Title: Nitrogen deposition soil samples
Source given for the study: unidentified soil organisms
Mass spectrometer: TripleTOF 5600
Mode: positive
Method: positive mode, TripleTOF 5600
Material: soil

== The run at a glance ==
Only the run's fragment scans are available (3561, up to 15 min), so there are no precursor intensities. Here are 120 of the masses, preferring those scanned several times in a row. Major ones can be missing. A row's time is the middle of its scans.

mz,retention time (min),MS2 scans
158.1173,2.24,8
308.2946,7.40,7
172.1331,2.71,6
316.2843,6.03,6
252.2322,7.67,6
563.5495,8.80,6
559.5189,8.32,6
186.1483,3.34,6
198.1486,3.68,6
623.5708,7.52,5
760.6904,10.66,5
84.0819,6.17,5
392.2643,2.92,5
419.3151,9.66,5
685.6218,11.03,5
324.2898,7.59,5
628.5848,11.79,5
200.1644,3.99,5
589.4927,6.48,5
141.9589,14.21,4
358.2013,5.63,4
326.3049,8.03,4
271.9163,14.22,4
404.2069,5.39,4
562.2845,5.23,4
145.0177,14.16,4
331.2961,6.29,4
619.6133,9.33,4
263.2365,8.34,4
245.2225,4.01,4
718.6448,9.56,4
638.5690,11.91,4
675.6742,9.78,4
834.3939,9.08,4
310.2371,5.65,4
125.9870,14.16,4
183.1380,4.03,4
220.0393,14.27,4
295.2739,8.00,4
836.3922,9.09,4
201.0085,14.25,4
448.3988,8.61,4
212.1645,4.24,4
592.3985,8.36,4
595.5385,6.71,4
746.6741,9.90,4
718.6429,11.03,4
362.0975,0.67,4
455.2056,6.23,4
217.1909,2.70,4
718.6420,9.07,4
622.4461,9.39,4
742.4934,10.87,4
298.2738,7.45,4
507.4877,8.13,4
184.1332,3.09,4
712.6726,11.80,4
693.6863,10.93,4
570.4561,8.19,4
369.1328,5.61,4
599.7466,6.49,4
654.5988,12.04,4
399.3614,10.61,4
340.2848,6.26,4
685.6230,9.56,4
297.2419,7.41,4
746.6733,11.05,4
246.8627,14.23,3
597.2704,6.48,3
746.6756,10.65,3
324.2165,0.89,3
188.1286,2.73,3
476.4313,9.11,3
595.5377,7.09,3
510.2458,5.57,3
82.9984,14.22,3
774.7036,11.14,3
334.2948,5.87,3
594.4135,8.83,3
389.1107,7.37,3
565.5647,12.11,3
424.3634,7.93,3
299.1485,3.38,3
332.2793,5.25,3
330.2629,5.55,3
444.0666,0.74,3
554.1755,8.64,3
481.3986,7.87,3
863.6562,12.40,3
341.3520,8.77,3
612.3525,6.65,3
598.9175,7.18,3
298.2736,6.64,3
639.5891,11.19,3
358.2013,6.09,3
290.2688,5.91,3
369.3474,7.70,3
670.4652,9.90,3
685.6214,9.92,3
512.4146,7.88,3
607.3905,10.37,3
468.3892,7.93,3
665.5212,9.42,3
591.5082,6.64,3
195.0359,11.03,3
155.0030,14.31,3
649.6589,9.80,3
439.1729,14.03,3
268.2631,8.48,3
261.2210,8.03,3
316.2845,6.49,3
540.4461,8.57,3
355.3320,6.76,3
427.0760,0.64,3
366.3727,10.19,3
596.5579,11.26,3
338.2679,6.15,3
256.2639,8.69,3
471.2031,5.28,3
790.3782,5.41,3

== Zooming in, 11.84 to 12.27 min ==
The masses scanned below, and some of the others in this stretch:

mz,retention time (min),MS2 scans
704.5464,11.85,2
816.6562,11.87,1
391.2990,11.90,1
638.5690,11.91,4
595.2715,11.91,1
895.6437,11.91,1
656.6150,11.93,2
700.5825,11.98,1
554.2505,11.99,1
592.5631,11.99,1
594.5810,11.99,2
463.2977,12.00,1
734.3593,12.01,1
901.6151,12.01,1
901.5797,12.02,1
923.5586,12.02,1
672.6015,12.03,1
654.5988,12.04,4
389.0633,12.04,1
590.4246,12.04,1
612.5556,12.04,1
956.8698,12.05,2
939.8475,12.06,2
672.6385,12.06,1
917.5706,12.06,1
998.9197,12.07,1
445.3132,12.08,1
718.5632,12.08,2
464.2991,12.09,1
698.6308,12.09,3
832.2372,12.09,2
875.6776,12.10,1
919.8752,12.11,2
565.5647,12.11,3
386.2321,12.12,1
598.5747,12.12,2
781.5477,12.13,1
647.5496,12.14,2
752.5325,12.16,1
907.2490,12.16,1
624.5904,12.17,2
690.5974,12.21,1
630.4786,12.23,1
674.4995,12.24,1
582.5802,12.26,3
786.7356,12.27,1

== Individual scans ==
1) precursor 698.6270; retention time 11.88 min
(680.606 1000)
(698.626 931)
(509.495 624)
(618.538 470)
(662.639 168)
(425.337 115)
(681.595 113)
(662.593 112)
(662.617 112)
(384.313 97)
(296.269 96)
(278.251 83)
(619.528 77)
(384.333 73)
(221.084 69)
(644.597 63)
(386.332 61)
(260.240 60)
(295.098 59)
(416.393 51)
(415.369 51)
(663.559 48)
Tentative composition C42H84NO6+. A better scan would help confirm this.

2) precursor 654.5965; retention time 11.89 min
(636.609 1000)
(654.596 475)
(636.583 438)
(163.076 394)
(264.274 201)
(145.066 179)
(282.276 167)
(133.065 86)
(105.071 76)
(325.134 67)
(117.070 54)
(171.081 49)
The ion is C40H80NO5+. A better scan would help confirm this.

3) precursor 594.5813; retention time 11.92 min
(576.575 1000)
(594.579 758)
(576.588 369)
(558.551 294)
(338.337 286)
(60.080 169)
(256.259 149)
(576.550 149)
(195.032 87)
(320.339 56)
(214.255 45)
Likely formula C38H75NO3 ([M+H]+, ion C38H76NO3+). Estimated probability 0.74.
Peaks:
- 60.080 C3H10N+
- 214.255 C14H32N+
- 576.575 C38H74NO2+
- 594.579 precursor

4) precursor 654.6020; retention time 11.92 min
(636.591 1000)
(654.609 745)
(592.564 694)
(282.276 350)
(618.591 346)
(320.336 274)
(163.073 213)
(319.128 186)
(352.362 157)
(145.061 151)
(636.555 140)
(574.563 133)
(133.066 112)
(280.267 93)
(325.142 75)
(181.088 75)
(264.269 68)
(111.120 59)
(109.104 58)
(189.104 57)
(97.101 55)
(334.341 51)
A weak lead: Cer 40:1;O4, C40H79NO5, [M+H]+. Estimated probability 0.58.
Peaks:
- 97.101 C7H13+
- 133.066 C9H9O+
- 264.269 C18H34N+
- 280.267 C18H34NO+
- 592.564 C38H74NO3+
- 636.591 C40H78NO4+
- 654.609 precursor

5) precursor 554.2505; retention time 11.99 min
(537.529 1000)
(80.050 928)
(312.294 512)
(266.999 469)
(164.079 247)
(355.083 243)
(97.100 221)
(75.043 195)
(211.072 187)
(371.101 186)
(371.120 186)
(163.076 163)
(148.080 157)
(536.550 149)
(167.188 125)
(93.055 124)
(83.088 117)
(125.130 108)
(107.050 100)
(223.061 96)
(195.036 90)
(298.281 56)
Low-mass fragments fit 97.100 C7H13+, 80.050 C5H6N+, 75.043 C3H7O2+. Formula: undetermined. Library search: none.

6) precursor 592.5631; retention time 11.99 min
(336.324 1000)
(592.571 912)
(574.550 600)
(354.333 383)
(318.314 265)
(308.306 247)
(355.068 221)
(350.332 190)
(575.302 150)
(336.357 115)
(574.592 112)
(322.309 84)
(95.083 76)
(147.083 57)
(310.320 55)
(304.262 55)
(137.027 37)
Likely formula C38H73NO3 ([M+H]+, ion C38H74NO3+). Estimated probability 0.85.
Peaks:
- 304.262 C20H34NO+
- 318.314 C22H40N+
- 322.309 C21H40NO+
- 336.324 C22H42NO+
- 354.333 C22H44NO2+
- 574.550 C38H72NO2+
- 592.571 precursor

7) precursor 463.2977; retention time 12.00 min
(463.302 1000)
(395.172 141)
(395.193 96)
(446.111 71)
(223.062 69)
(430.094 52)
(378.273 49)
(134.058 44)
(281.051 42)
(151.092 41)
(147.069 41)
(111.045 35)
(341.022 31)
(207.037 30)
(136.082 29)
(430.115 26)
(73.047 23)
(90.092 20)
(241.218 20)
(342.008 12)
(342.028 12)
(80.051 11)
Low-mass fragments fit 90.092 C4H12NO+, 80.051 C5H6N+. Formula: undetermined. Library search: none.

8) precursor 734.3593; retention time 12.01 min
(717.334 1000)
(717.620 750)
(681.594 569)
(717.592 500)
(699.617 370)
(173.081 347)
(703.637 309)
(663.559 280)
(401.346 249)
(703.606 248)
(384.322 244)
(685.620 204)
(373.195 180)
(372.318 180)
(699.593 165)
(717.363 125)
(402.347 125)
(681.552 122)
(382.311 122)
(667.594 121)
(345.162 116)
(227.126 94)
Losses from the precursor: NH3 to 717.334. Formula: undetermined. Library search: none.

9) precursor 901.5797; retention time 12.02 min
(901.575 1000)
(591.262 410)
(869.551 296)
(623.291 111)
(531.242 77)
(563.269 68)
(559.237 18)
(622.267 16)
Tentative composition C56H77N4O6+. Estimated probability 0.68. Class: Tetrapyrroles and derivatives.
Peaks:
- 531.242 C33H31N4O3+
- 559.237 C34H31N4O4+
- 563.269 C34H35N4O4+
- 591.262 C35H35N4O5+
- 623.291 C36H39N4O6+
- 901.575 precursor

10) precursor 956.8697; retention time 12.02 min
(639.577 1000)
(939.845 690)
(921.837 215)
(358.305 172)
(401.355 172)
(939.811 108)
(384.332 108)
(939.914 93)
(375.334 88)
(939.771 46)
Losses from the precursor: NH3 to 939.845, H2O + NH3 to 921.837. Formula: undetermined. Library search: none.

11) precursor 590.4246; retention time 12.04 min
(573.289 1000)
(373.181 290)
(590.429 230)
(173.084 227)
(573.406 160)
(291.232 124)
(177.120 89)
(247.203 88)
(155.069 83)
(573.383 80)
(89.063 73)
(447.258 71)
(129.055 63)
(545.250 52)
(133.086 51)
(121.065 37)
Tentative composition C31H60NO9+.

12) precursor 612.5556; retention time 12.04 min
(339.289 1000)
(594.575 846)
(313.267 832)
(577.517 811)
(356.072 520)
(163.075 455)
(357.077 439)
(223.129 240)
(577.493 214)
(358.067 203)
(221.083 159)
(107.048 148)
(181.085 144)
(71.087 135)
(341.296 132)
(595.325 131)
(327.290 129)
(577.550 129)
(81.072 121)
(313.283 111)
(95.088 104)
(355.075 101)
Tentative composition C37H74NO5+.

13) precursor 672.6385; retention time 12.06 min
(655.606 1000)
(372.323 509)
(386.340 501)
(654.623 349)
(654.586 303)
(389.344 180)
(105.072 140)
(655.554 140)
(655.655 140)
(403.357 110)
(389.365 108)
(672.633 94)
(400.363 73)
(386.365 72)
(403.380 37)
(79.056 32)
Losses from the precursor: H2O to 654.623. Tentative formulas, best first: C43H82N3O2+ 0.38. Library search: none.

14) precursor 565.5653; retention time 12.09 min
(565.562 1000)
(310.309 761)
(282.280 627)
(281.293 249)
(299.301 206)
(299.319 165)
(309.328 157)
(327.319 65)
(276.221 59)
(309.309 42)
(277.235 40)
Likely N-[2-(hexadecanoylamino)ethyl]octadecanamide, CCCCCCCCCCCCCCCCCC(=O)NCCNC(=O)CCCCCCCCCCCCCCC or a close isomer (C36H72N2O2, [M+H]+). Estimated probability 0.72.
Peaks:
- 281.293 C18H37N2+
- 282.280 C18H36NO+
- 309.328 C20H41N2+
- 310.309 C20H40NO+
- 565.562 precursor

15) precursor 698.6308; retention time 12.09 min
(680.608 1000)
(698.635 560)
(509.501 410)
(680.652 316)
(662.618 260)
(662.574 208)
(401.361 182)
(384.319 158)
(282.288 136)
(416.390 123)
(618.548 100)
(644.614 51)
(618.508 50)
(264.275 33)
Tentative composition C42H84NO6+. A better scan would help confirm this.

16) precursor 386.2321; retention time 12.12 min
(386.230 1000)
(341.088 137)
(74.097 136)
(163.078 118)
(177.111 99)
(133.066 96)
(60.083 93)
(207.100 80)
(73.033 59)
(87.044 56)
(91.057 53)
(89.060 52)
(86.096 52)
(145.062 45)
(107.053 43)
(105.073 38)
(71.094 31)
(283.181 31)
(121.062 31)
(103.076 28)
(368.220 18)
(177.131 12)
Losses from the precursor: H2O to 368.220. Low-mass fragments fit 89.060 C4H9O2+, 87.044 C4H7O2+, 86.096 C5H12N+, 74.097 C4H12N+. Possible markers: 89.060 (polyethylene glycol unit), 86.096 (leucine or isoleucine immonium). Formula: undetermined. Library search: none.

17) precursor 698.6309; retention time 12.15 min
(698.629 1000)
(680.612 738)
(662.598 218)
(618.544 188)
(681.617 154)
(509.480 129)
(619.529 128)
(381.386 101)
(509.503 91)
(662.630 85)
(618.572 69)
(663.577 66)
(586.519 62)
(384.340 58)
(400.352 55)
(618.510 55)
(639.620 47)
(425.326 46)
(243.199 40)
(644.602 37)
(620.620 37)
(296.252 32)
Tentative composition C42H84NO6+. Estimated probability 0.81.
Peaks:
- 618.544 C39H72NO4+
- 618.572 C36H76NO6+
- 644.602 C42H78NO3+
- 680.612 C42H82NO5+
- 698.629 precursor

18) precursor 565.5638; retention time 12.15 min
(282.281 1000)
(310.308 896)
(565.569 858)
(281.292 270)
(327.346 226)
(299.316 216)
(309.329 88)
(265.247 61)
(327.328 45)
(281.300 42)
Likely N-[2-(hexadecanoylamino)ethyl]octadecanamide, CCCCCCCCCCCCCCCCCC(=O)NCCNC(=O)CCCCCCCCCCCCCCC or a close isomer (C36H72N2O2, [M+H]+). Estimated probability 0.70.
Peaks:
- 282.281 C18H36NO+
- 309.329 C20H41N2+
- 310.308 C20H40NO+
- 327.328 C21H43O2+
- 565.569 precursor

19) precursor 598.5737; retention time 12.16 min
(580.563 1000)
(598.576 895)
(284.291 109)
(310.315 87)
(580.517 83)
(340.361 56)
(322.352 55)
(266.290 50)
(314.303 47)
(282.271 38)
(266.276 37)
Losses from the precursor: H2O to 580.563. Tentative formulas, best first: C37H76NO4+ 0.81. The first would be C37H75NO4 as [M+H]+. Under C37H76NO4+: assigned product ions: 580.563 C37H74NO3+, 314.303 C19H40NO2+. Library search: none.

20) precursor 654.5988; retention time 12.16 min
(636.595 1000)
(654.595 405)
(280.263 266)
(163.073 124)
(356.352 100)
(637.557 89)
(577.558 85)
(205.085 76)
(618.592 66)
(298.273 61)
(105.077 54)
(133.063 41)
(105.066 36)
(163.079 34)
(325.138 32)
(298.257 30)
Probably Cer 40:1;O4, C40H79NO5, as [M+H]+. Estimated probability 0.85.
Peaks:
- 280.263 C18H34NO+
- 298.273 C18H36NO2+
- 356.352 C22H46NO2+
- 577.558 C38H73O3+
- 636.595 C40H78NO4+
- 654.595 precursor

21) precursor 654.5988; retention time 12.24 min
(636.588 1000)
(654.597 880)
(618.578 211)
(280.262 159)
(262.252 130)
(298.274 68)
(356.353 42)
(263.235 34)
A weak lead: Cer 40:1;O4, C40H79NO5, [M+H]+. Estimated probability 0.66.
Peaks:
- 262.252 C18H32N+
- 280.262 C18H34NO+
- 298.274 C18H36NO2+
- 356.353 C22H46NO2+
- 618.578 C40H76NO3+
- 636.588 C40H78NO4+
- 654.597 precursor

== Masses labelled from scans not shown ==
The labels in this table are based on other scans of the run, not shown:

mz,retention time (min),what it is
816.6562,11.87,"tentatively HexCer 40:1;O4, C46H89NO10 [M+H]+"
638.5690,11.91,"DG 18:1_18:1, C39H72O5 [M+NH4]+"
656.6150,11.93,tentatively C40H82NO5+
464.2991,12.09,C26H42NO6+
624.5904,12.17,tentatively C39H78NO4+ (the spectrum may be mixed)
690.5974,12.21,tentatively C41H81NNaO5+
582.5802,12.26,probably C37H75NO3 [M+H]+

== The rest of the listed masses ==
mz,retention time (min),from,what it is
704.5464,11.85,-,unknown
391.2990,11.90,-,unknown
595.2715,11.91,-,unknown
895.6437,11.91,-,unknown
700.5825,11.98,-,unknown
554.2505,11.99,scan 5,unknown
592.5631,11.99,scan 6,probably C38H73NO3 [M+H]+
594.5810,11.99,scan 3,probably C38H75NO3 [M+H]+
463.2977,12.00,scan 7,unknown
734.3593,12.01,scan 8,unknown
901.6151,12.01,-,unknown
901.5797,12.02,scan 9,tentatively C56H77N4O6+
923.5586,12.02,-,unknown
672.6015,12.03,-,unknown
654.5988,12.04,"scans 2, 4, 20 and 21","likely Cer 40:1;O4, C40H79NO5 [M+H]+"
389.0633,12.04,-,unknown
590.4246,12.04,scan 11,tentatively C31H60NO9+
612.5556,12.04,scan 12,tentatively C37H74NO5+
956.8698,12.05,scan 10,unknown
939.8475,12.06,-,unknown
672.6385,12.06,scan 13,unknown
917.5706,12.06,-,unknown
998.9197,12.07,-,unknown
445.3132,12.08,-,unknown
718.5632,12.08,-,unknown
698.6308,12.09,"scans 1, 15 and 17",tentatively C42H84NO6+
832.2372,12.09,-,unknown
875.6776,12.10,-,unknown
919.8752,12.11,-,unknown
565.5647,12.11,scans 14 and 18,"likely N-[2-(hexadecanoylamino)ethyl]octadecanamide or an isomer, C36H72N2O2 [M+H]+, usually a lab contaminant"
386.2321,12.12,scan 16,unknown
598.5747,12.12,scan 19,unknown
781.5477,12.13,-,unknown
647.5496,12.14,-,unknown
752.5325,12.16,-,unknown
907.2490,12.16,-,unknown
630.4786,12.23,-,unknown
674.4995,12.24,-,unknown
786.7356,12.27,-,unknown